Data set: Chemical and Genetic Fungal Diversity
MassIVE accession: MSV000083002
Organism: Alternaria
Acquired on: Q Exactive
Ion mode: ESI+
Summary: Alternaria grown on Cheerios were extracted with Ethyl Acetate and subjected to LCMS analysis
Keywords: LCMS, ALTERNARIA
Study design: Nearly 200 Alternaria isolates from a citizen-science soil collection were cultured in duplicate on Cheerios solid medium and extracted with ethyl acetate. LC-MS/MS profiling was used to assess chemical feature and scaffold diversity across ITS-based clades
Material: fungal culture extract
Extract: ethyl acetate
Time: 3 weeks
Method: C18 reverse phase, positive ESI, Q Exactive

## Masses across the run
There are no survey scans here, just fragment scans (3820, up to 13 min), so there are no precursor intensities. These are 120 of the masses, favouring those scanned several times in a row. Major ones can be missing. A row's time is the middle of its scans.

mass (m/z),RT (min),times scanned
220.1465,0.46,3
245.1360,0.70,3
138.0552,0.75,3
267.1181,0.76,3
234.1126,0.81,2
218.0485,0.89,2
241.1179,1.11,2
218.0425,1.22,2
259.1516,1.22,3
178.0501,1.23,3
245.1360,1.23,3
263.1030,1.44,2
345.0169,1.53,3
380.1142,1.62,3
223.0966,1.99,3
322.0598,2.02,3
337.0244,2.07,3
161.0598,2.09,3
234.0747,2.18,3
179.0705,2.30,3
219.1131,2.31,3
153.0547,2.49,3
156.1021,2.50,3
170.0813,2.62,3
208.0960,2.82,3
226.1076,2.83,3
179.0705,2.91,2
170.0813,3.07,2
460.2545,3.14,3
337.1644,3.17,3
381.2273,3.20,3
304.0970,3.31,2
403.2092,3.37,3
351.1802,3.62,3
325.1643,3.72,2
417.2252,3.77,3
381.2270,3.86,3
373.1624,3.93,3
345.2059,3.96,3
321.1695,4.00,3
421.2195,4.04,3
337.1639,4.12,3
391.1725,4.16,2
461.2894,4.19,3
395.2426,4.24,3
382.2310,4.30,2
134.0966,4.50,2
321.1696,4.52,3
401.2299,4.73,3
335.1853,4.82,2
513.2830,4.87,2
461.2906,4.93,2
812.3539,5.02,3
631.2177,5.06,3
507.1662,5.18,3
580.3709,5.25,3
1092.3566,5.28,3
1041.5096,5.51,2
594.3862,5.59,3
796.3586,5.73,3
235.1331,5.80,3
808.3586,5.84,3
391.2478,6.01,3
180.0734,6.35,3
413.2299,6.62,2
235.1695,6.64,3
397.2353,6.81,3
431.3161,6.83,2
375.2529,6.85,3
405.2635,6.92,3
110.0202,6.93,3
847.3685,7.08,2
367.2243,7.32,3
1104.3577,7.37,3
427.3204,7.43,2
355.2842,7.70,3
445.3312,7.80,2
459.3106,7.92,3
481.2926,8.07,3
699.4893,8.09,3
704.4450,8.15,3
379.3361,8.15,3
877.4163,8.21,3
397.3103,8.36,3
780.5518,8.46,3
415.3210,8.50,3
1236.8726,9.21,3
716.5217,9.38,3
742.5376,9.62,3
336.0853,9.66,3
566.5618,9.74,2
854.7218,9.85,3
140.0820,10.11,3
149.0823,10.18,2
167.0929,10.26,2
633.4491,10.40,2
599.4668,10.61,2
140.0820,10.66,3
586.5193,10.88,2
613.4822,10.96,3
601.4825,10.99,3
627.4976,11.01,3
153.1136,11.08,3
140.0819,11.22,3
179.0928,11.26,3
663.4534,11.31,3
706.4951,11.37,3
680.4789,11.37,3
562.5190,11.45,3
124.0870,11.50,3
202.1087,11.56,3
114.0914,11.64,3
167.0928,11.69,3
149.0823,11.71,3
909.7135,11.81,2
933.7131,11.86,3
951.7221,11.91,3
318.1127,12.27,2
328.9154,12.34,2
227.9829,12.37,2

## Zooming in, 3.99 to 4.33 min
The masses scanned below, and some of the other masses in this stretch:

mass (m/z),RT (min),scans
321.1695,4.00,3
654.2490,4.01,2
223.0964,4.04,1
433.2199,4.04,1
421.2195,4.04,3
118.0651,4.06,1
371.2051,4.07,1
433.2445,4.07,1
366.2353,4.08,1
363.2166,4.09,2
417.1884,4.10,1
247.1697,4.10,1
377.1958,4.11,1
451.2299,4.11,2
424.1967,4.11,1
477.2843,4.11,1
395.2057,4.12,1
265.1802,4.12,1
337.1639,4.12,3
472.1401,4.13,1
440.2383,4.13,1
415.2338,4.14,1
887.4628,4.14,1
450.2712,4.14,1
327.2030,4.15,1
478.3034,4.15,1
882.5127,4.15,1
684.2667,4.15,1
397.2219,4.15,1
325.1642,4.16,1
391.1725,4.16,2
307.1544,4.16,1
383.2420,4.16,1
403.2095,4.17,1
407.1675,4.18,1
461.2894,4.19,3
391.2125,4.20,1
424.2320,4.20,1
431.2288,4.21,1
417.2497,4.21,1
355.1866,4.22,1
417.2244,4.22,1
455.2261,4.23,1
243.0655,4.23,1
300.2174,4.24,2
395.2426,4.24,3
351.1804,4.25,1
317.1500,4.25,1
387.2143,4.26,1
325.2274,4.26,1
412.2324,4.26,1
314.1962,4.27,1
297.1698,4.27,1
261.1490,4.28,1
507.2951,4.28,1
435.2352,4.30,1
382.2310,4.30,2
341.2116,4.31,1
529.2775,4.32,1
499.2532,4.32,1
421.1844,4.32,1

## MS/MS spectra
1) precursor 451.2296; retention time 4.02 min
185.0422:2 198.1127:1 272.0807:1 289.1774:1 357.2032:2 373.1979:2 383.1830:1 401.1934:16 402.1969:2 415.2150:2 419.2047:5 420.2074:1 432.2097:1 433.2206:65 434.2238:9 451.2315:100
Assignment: C22H36NaO8+; most likely C22H36O8 as [M+Na]+. No structure assigned.
Annotated peaks: 419.2047 C21H32NaO7+ (loss of CH4O); 433.2206 C22H34NaO7+ (loss of H2O); 451.2315 precursor

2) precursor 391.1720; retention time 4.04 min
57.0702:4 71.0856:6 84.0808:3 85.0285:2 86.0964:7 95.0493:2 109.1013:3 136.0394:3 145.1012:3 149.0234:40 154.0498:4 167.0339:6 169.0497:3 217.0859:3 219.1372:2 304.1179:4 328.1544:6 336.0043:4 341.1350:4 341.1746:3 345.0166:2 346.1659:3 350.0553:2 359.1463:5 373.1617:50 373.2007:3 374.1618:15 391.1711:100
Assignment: Precursor loses H2O to 373.1617. Low-mass fragments fit 169.0497 C8H9O4+, 154.0498 C7H8NO3+, 145.1012 C11H13+, 109.1013 C8H13+, 86.0964 C5H12N+, 84.0808 C5H10N+, 71.0856 C5H11+, 57.0702 C4H9+. Formula candidates: C16H27N2O9+ 0.42. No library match.

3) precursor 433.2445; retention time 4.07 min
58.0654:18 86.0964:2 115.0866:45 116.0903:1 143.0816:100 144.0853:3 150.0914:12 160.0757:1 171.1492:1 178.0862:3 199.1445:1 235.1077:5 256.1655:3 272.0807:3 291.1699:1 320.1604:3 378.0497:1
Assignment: Tentatively CC(C)CC1NC(=O)C(C)N(C)C(=O)CNC(=O)C(C(O)c2ccccc2)N(C)C1=O or a related isomer (C22H32N4O5, [M+H]+). Likely class: Carboxylic acids and derivatives.
Possible structures for C22H32N4O5 [M+H]+ (probability): 41% CC(C)CC1NC(=O)C(C)N(C)C(=O)CNC(=O)C(C(O)c2ccccc2)N(C)C1=O; 5% CC(C)CC1NC(=O)CNC(=O)C(C)N(C)C(=O)C(C(O)c2ccccc2)N(C)C1=O; 54% something else
Annotated peaks: 58.0654 C3H8N+; 115.0866 C5H11N2O+; 143.0816 C6H11N2O2+; 150.0914 C9H12NO+; 235.1077 C12H15N2O3+

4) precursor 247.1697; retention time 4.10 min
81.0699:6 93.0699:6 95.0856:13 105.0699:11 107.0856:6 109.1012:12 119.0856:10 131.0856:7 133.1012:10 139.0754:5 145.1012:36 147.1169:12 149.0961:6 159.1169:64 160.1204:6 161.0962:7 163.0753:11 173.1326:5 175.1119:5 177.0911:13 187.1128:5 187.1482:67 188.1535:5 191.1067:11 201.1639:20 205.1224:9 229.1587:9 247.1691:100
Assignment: Composition C16H23O2+; not identified further.
Annotated peaks: 81.0699 C6H9+; 93.0699 C7H9+; 95.0856 C7H11+; 105.0699 C8H9+; 107.0856 C8H11+; 109.1012 C8H13+; 119.0856 C9H11+; 131.0856 C10H11+; 133.1012 C10H13+; 139.0754 C8H11O2+; 145.1012 C11H13+; 147.1169 C11H15+; 149.0961 C10H13O+ (loss of C6H10O); 159.1169 C12H15+ (loss of C4H8O2); 161.0962 C11H13O+ (loss of C5H10O); 163.0753 C10H11O2+ (loss of C6H12); 173.1326 C13H17+ (loss of C3H6O2); 175.1119 C12H15O+ (loss of C4H8O); 177.0911 C11H13O2+ (loss of C5H10); 187.1128 C13H15O+ (loss of C3H8O); 187.1482 C14H19+ (loss of C2H4O2); 191.1067 C12H15O2+ (loss of C4H8); 201.1639 C15H21+ (loss of CH2O2); 205.1224 C13H17O2+ (loss of C3H6); 229.1587 C16H21O+ (loss of H2O); 247.1691 precursor

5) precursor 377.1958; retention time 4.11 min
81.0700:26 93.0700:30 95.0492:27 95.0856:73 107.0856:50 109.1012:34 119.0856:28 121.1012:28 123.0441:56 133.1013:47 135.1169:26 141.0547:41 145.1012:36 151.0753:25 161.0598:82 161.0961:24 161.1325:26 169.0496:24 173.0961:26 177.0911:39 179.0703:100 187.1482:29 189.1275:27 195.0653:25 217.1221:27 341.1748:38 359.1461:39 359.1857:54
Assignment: Composition C21H29O6+; not identified further.
Annotated peaks: 81.0700 C6H9+; 93.0700 C7H9+; 95.0492 C6H7O+; 95.0856 C7H11+; 107.0856 C8H11+; 109.1012 C8H13+; 119.0856 C9H11+; 121.1012 C9H13+; 123.0441 C7H7O2+; 133.1013 C10H13+; 135.1169 C10H15+; 141.0547 C7H9O3+; 145.1012 C11H13+; 151.0753 C9H11O2+; 161.0598 C10H9O2+; 161.0961 C11H13O+; 161.1325 C12H17+; 169.0496 C8H9O4+; 173.0961 C12H13O+; 177.0911 C11H13O2+; 179.0703 C10H11O3+; 187.1482 C14H19+; 189.1275 C13H17O+; 195.0653 C10H11O4+; 217.1221 C14H17O2+; 341.1748 C21H25O4+ (loss of 2 H2O); 359.1857 C21H27O5+ (loss of H2O)

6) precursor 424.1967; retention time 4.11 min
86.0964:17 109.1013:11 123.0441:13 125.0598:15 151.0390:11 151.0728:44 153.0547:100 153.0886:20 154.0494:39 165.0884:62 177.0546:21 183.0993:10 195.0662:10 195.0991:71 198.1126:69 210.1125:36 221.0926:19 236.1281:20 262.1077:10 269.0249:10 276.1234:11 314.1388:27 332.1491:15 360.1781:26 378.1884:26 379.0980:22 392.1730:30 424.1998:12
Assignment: Ion formula probably C21H30NO8+.
Annotated peaks: 86.0964 C5H12N+; 109.1013 C8H13+; 123.0441 C7H7O2+; 125.0598 C7H9O2+; 151.0390 C8H7O3+; 153.0547 C8H9O3+; 154.0494 C7H8NO3+; 177.0546 C10H9O3+; 195.0662 C10H11O4+; 198.1126 C10H16NO3+; 210.1125 C11H16NO3+; 236.1281 C13H18NO3+; 262.1077 C14H16NO4+; 276.1234 C15H18NO4+; 314.1388 C18H20NO4+; 332.1491 C18H22NO5+ (loss of C3H8O3); 360.1781 C17H28O8+•; 424.1998 precursor

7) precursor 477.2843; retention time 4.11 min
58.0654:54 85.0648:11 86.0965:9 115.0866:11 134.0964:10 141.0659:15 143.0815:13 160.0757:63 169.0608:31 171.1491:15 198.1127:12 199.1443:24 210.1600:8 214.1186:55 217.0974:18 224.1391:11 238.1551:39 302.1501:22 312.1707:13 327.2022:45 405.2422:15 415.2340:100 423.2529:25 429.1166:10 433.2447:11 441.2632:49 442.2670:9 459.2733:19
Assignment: Ion formula probably C27H41O7+. Much of the strong signal is not assigned to this ion.

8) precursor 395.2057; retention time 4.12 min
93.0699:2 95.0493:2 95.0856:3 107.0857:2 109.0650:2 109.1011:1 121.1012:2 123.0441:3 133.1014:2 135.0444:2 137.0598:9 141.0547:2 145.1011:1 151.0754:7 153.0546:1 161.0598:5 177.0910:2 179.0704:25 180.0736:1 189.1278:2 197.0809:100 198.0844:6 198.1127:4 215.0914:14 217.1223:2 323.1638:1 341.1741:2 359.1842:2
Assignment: Ion formula probably C21H31O7+. This spectrum alone may not be enough to confirm it.
Possible structures for C21H30O7 [M+H]+ (probability): 17% Emerone C, Cc1oc(=O)c2c(c1C)OC1(C)C(C2)C(C)C(C)(O)OC1C(O)C(=O)C(C)C; 83% something else
Annotated peaks: 137.0598 C8H9O2+; 151.0754 C9H11O2+; 161.0598 C10H9O2+; 179.0704 C10H11O3+; 197.0809 C10H13O4+; 215.0914 C10H15O5+

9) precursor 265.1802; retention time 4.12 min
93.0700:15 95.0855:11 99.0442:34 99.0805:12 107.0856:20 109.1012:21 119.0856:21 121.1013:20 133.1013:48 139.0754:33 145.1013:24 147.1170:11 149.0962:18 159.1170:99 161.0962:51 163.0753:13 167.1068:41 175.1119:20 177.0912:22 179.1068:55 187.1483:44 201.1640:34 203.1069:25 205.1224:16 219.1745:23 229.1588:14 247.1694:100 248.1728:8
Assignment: Composition C16H25O3+; not identified further.
Annotated peaks: 93.0700 C7H9+; 95.0855 C7H11+; 99.0442 C5H7O2+; 99.0805 C6H11O+; 107.0856 C8H11+; 109.1012 C8H13+; 119.0856 C9H11+; 121.1013 C9H13+; 133.1013 C10H13+; 139.0754 C8H11O2+; 145.1013 C11H13+; 147.1170 C11H15+; 149.0962 C10H13O+; 159.1170 C12H15+; 161.0962 C11H13O+; 163.0753 C10H11O2+; 167.1068 C10H15O2+ (loss of C6H10O); 175.1119 C12H15O+ (loss of C4H10O2); 177.0912 C11H13O2+ (loss of C5H12O); 179.1068 C11H15O2+ (loss of C5H10O); 187.1483 C14H19+ (loss of C2H6O3); 201.1640 C15H21+ (loss of CH2O2 + H2O); 203.1069 C13H15O2+; 205.1224 C13H17O2+ (loss of C3H8O); 219.1745 C15H23O+ (loss of CH2O2); 229.1588 C16H21O+ (loss of 2 H2O); 247.1694 C16H23O2+ (loss of H2O)

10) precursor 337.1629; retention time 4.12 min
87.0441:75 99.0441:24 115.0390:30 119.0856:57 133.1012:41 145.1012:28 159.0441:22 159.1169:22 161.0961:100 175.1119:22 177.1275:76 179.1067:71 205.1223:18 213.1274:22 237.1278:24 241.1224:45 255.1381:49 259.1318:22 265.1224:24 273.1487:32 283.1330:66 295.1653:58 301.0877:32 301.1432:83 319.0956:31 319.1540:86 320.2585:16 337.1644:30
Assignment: C18H25O6+; most likely C18H24O6 as [M+H]+. No structure assigned.
Possible structures for C18H24O6 [M+H]+ (probability): 5% Dihydrotetrodecamycin, CC1OC(=O)C2=C1OC1C(O)C3(O)CCCCC3C(C)(C2=O)C1C; 3% CC(CCC(=O)O)C1=CCC2(C)OC3=C(CC12)C(=O)C(O)CC3O (in silico); 92% something else
Annotated peaks: 87.0441 C4H7O2+; 99.0441 C5H7O2+; 115.0390 C5H7O3+; 119.0856 C9H11+; 133.1012 C10H13+; 145.1012 C11H13+; 159.0441 C10H7O2+; 159.1169 C12H15+; 161.0961 C11H13O+; 175.1119 C12H15O+; 177.1275 C12H17O+; 179.1067 C11H15O2+; 205.1223 C13H17O2+; 213.1274 C15H17O+; 237.1278 C17H17O+; 241.1224 C16H17O2+; 255.1381 C17H19O2+; 265.1224 C18H17O2+; 273.1487 C17H21O3+ (loss of CH2O2 + H2O); 283.1330 C18H19O3+ (loss of 3 H2O); 301.1432 C18H21O4+ (loss of 2 H2O); 319.1540 C18H23O5+ (loss of H2O); 337.1644 precursor

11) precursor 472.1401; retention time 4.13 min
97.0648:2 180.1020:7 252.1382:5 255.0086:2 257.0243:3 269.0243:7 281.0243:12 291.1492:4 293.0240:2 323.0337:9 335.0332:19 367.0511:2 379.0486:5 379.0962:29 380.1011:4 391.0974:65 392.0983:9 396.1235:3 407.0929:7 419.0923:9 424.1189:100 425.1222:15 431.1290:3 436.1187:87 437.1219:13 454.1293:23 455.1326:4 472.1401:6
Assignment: Precursor loses H2O to 454.1293, 2 H2O to 436.1187. No confident formula. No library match.

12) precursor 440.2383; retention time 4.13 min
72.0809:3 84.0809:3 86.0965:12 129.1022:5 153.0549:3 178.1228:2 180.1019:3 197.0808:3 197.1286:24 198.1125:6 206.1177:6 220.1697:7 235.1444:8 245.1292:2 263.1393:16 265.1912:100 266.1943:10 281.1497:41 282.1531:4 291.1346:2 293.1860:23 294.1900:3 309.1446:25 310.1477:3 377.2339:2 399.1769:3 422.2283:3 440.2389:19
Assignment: Low-mass fragments fit 86.0965 C5H12N+. Formula candidates: C21H34N3O7+ 0.28. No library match.

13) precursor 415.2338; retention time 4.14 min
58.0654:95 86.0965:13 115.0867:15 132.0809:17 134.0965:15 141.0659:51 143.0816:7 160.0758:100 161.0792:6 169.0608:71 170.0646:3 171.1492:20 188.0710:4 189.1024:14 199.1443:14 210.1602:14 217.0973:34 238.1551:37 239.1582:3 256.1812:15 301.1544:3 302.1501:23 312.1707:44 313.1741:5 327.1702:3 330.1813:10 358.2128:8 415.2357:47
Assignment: Tentatively Tentoxin, CC(C)CC1NC(=O)C(C)N(C)C(=O)CNC(=O)C(=Cc2ccccc2)N(C)C1=O or a related isomer (C22H30N4O4, [M+H]+). Likely class: Carboxylic acids and derivatives.
Annotated peaks: 58.0654 C3H8N+; 86.0965 C5H12N+; 115.0867 C5H11N2O+; 132.0809 C9H10N+; 134.0965 C9H12N+; 141.0659 C6H9N2O2+; 143.0816 C6H11N2O2+; 160.0758 C10H10NO+; 169.0608 C7H9N2O3+; 171.1492 C9H19N2O+; 189.1024 C11H13N2O+; 199.1443 C10H19N2O2+; 210.1602 C11H20N3O+; 217.0973 C12H13N2O2+; 238.1551 C12H20N3O2+; 256.1812 C16H22N3+; 302.1501 C16H20N3O3+; 312.1707 C18H22N3O2+; 330.1813 C18H24N3O3+ (loss of C4H7NO); 358.2128 C20H28N3O3+ (loss of C2H3NO); 415.2357 precursor

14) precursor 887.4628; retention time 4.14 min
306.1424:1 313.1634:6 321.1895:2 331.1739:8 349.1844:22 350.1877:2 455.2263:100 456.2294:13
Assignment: Comes out with scan 3, and the two masses fit one molecule, C22H32N4O5, as [M+H]+ there and [2M+Na]+ here. Tentatively CC(C)CC1NC(=O)C(C)N(C)C(=O)CNC(=O)C(C(O)c2ccccc2)N(C)C1=O or a related isomer (C22H32N4O5, [2M+Na]+). This ion alone may not settle the call.

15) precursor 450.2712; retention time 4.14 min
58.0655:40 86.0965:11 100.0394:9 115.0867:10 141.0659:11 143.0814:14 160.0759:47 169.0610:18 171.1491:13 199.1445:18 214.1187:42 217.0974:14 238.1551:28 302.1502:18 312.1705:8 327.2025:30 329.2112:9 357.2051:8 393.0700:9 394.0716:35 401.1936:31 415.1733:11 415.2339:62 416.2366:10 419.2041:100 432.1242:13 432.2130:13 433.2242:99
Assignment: Comes out with scan 3, and together they fit one molecule, C22H32N4O5, as [M+H]+ there and [M+NH4]+ here. The ion is then C22H36N5O5+.
Annotated peaks: 58.0655 C3H8N+; 86.0965 C5H12N+; 100.0394 C4H6NO2+; 115.0867 C5H11N2O+; 141.0659 C6H9N2O2+; 143.0814 C6H11N2O2+; 160.0759 C10H10NO+; 169.0610 C7H9N2O3+; 171.1491 C9H19N2O+; 199.1445 C10H19N2O2+; 214.1187 C9H16N3O3+; 217.0974 C12H13N2O2+; 238.1551 C12H20N3O2+; 302.1502 C16H20N3O3+; 327.2025 C15H27N4O4+; 415.2339 C22H31N4O4+ (loss of H2O + NH3)

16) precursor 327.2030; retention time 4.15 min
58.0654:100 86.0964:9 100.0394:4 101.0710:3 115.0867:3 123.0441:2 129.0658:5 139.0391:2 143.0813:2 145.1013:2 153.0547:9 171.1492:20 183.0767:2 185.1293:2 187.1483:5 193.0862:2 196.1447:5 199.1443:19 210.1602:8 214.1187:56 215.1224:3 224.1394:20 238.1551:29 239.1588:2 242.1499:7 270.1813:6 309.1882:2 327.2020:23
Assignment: C15H27N4O4+; most likely C15H26N4O4 as [M+H]+. No structure assigned.
Annotated peaks: 58.0654 C3H8N+; 86.0964 C5H12N+; 100.0394 C4H6NO2+; 129.0658 C5H9N2O2+; 153.0547 C8H9O3+; 171.1492 C9H19N2O+; 196.1447 C10H18N3O+; 199.1443 C10H19N2O2+; 210.1602 C11H20N3O+; 214.1187 C9H16N3O3+; 224.1394 C11H18N3O2+; 238.1551 C12H20N3O2+ (loss of C3H7NO2); 242.1499 C11H20N3O3+ (loss of C4H7NO); 270.1813 C13H24N3O3+ (loss of C2H3NO); 327.2020 precursor

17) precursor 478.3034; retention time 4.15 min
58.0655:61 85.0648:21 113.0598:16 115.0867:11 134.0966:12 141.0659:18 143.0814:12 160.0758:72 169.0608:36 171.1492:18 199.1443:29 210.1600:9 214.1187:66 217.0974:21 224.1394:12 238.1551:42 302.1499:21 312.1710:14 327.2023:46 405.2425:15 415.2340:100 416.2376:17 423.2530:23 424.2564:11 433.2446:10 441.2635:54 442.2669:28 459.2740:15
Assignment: Precursor loses C2H7N to 433.2446. Low-mass fragments fit 171.1492 C9H19N2O+, 169.0608 C7H9N2O3+, 143.0814 C6H11N2O2+, 141.0659 C6H9N2O2+, 134.0966 C9H12N+, 115.0867 C5H11N2O+, 113.0598 C6H9O2+, 85.0648 C5H9O+, 58.0655 C3H8N+. No confident formula. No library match.

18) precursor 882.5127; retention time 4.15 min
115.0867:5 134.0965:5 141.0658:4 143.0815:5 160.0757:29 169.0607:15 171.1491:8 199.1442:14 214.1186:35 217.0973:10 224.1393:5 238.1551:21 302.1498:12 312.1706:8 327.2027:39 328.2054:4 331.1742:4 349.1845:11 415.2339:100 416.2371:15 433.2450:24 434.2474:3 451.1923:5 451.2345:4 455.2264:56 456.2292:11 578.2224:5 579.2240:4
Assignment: C44H68N9O10+; most likely C22H32N4O5 as [2M+NH4]+. No structure assigned. This ion alone may not settle the call.
Annotated peaks: 115.0867 C5H11N2O+; 134.0965 C9H12N+; 141.0658 C6H9N2O2+; 143.0815 C6H11N2O2+; 160.0757 C10H10NO+; 169.0607 C7H9N2O3+; 171.1491 C9H19N2O+; 199.1442 C10H19N2O2+; 214.1186 C9H16N3O3+; 217.0973 C12H13N2O2+; 224.1393 C11H18N3O2+; 238.1551 C12H20N3O2+; 302.1498 C16H20N3O3+; 312.1706 C18H22N3O2+; 578.2224 C24H32N7O10+; 579.2240 C32H35O10+

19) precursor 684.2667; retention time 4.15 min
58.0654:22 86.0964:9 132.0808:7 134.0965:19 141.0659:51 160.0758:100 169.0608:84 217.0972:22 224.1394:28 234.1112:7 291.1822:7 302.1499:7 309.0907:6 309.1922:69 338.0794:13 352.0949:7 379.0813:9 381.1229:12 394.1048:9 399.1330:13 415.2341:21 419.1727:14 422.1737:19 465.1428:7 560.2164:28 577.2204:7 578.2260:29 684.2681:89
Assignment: Low-mass fragments fit 169.0608 C7H9N2O3+, 141.0659 C6H9N2O2+, 134.0965 C9H12N+, 132.0808 C9H10N+, 86.0964 C5H12N+, 58.0654 C3H8N+. No confident formula. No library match.

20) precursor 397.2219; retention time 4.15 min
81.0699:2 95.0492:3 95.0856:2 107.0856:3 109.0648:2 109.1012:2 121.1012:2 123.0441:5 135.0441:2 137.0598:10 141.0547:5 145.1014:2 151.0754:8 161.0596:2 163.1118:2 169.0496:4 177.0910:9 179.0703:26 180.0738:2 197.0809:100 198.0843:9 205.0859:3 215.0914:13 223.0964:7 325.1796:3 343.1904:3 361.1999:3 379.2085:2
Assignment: Ion formula probably C21H33O7+.
Annotated peaks: 123.0441 C7H7O2+; 137.0598 C8H9O2+; 141.0547 C7H9O3+; 151.0754 C9H11O2+; 177.0910 C11H13O2+; 179.0703 C10H11O3+; 197.0809 C10H13O4+; 215.0914 C10H15O5+; 223.0964 C12H15O4+

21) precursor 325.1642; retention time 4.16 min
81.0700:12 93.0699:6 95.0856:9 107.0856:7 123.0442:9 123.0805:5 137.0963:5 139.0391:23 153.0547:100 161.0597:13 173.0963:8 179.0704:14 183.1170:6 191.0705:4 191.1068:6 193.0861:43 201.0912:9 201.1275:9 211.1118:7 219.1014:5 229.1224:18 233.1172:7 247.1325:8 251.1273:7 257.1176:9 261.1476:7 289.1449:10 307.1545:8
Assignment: C17H25O6+; most likely C17H24O6 as [M+H]+. No structure assigned.
Annotated peaks: 81.0700 C6H9+; 93.0699 C7H9+; 95.0856 C7H11+; 107.0856 C8H11+; 123.0442 C7H7O2+; 123.0805 C8H11O+; 137.0963 C9H13O+; 139.0391 C7H7O3+; 153.0547 C8H9O3+; 161.0597 C10H9O2+; 173.0963 C12H13O+; 179.0704 C10H11O3+; 183.1170 C14H15+; 191.0705 C11H11O3+; 191.1068 C12H15O2+; 193.0861 C11H13O3+; 201.1275 C14H17O+; 211.1118 C15H15O+; 219.1014 C13H15O3+; 229.1224 C15H17O2+; 233.1172 C14H17O3+ (loss of C3H8O3); 247.1325 C15H19O3+ (loss of C2H6O3); 251.1273 C14H19O4+ (loss of C3H6O2); 257.1176 C16H17O3+; 307.1545 C17H23O5+ (loss of H2O)

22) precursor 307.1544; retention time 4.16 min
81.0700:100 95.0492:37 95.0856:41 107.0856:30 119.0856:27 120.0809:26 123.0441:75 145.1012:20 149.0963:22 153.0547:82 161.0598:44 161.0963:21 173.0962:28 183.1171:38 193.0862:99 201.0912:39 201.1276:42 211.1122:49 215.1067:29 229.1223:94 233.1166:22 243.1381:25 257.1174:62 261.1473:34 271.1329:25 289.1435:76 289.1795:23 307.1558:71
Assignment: Comes out with scan 21, and the two masses fit one molecule, C17H24O6, as [M+H]+ there and [M+H-H2O]+ here. That would make the ion C17H23O5+.
Annotated peaks: 81.0700 C6H9+; 95.0492 C6H7O+; 95.0856 C7H11+; 107.0856 C8H11+; 119.0856 C9H11+; 123.0441 C7H7O2+; 145.1012 C11H13+; 149.0963 C10H13O+; 153.0547 C8H9O3+; 161.0598 C10H9O2+; 161.0963 C11H13O+; 173.0962 C12H13O+; 183.1171 C14H15+; 193.0862 C11H13O3+; 201.0912 C13H13O2+; 201.1276 C14H17O+; 211.1122 C15H15O+; 215.1067 C14H15O2+ (loss of C3H8O3); 229.1223 C15H17O2+ (loss of C2H6O3); 233.1166 C14H17O3+ (loss of C3H6O2); 243.1381 C16H19O2+ (loss of CH2O2 + H2O); 257.1174 C16H17O3+; 271.1329 C17H19O3+ (loss of 2 H2O); 289.1435 C17H21O4+ (loss of H2O); 307.1558 precursor

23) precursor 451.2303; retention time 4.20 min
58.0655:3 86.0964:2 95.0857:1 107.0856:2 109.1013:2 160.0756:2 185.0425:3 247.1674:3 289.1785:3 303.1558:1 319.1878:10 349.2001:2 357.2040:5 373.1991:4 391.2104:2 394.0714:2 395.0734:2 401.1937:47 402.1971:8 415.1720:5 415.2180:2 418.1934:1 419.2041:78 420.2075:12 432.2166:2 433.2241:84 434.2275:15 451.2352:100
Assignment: Precursor loses CH4O to 419.2041, C5H8O4 to 319.1878. No confident formula. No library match.

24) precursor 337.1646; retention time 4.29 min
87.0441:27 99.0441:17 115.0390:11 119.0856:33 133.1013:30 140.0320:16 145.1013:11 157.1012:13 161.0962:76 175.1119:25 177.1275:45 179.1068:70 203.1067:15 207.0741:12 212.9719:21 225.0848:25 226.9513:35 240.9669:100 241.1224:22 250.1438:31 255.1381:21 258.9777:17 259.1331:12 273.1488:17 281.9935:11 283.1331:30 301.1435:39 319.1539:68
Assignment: C18H25O6+; most likely C18H24O6 as [M+H]+. No structure assigned.
Possible structures for C18H24O6 [M+H]+ (probability): 5% Dihydrotetrodecamycin, CC1OC(=O)C2=C1OC1C(O)C3(O)CCCCC3C(C)(C2=O)C1C; 3% CC(CCC(=O)O)C1=CCC2(C)OC3=C(CC12)C(=O)C(O)CC3O (in silico); 92% something else
Annotated peaks: 87.0441 C4H7O2+; 99.0441 C5H7O2+; 115.0390 C5H7O3+; 119.0856 C9H11+; 133.1013 C10H13+; 145.1013 C11H13+; 157.1012 C12H13+; 161.0962 C11H13O+; 175.1119 C12H15O+; 177.1275 C12H17O+; 179.1068 C11H15O2+; 203.1067 C13H15O2+; 241.1224 C16H17O2+; 255.1381 C17H19O2+; 259.1331 C16H19O3+ (loss of C2H6O3); 273.1488 C17H21O3+ (loss of CH2O2 + H2O); 283.1331 C18H19O3+ (loss of 3 H2O); 301.1435 C18H21O4+ (loss of 2 H2O); 319.1539 C18H23O5+ (loss of H2O)

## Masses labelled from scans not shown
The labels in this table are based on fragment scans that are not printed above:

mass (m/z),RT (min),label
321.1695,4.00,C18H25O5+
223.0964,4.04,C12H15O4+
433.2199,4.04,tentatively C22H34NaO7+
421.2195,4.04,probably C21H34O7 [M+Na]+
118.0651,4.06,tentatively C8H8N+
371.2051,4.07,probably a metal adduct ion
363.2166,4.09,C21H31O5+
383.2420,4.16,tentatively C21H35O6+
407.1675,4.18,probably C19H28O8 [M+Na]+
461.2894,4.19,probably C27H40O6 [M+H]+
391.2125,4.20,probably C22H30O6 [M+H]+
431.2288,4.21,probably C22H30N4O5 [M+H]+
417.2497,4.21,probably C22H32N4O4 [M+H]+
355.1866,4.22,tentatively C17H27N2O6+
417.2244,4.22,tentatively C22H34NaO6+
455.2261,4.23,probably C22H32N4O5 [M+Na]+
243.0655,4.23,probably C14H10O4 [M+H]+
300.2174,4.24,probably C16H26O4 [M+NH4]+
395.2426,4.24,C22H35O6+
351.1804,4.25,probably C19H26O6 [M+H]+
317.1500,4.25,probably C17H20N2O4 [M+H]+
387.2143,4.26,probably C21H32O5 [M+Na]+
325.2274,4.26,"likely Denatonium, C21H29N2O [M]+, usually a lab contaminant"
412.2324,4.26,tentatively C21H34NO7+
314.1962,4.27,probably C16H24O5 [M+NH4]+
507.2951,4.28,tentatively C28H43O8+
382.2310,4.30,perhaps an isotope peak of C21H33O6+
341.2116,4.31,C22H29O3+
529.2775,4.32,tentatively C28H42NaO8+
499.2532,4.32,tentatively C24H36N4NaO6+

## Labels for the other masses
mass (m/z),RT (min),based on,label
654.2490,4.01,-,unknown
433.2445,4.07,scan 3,"tentatively CC(C)CC1NC(=O)C(C)N(C)C(=O)CNC(=O)C(C(O)c2ccccc2)N(C)C1=O or an isomer, C22H32N4O5 [M+H]+"
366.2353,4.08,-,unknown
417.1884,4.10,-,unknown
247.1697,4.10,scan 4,C16H23O2+
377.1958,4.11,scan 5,C21H29O6+
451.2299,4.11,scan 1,probably C22H36O8 [M+Na]+
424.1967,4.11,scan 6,tentatively C21H30NO8+
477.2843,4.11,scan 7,tentatively C27H41O7+ (the spectrum may be mixed)
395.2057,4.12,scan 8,tentatively C21H31O7+
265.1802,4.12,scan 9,C16H25O3+
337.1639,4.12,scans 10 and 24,probably C18H24O6 [M+H]+
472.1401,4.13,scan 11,unknown
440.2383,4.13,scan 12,unknown
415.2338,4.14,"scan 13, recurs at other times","tentatively Tentoxin or an isomer, C22H30N4O4 [M+H]+ (perhaps background, or a peak's tail)"
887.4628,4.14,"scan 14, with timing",probably [2M+Na]+ of the molecule that gives 433.2445 (C22H32N4O5)
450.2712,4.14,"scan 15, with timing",probably [M+NH4]+ of the molecule that gives 433.2445 (C22H32N4O5)
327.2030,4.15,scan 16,probably C15H26N4O4 [M+H]+
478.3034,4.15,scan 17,unknown
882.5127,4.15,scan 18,probably C22H32N4O5 [2M+NH4]+
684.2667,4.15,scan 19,unknown
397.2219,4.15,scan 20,tentatively C21H33O7+
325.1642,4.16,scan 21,probably C17H24O6 [M+H]+
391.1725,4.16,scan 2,unknown
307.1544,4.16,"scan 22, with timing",probably [M+H-H2O]+ of the molecule that gives 325.1642 (C17H24O6)
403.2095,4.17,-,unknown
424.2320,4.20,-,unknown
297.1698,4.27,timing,probably [M+H]+ of the molecule that gives 314.1962 (C16H24O5)
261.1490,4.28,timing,probably [M+H-2H2O]+ of the molecule that gives 314.1962 (C16H24O5)
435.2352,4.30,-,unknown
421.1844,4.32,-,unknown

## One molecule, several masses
- At 4.07 min, 3 masses probably come from one molecule, tentatively CC(C)CC1NC(=O)C(C)N(C)C(=O)CNC(=O)C(C(O)c2ccccc2)N(C)C1=O or an isomer (C22H32N4O5): 433.2445 [M+H]+, 450.2712 [M+NH4]+ and 887.4628 [2M+Na]+.
- At 4.16 min, 2 masses probably come from one molecule, C17H24O6: 325.1642 [M+H]+ and 307.1544 [M+H-H2O]+.
- At 4.27 min, 3 masses probably come from one molecule, C16H24O5: 314.1962 [M+NH4]+, 297.1698 [M+H]+ and 261.1490 [M+H-2H2O]+.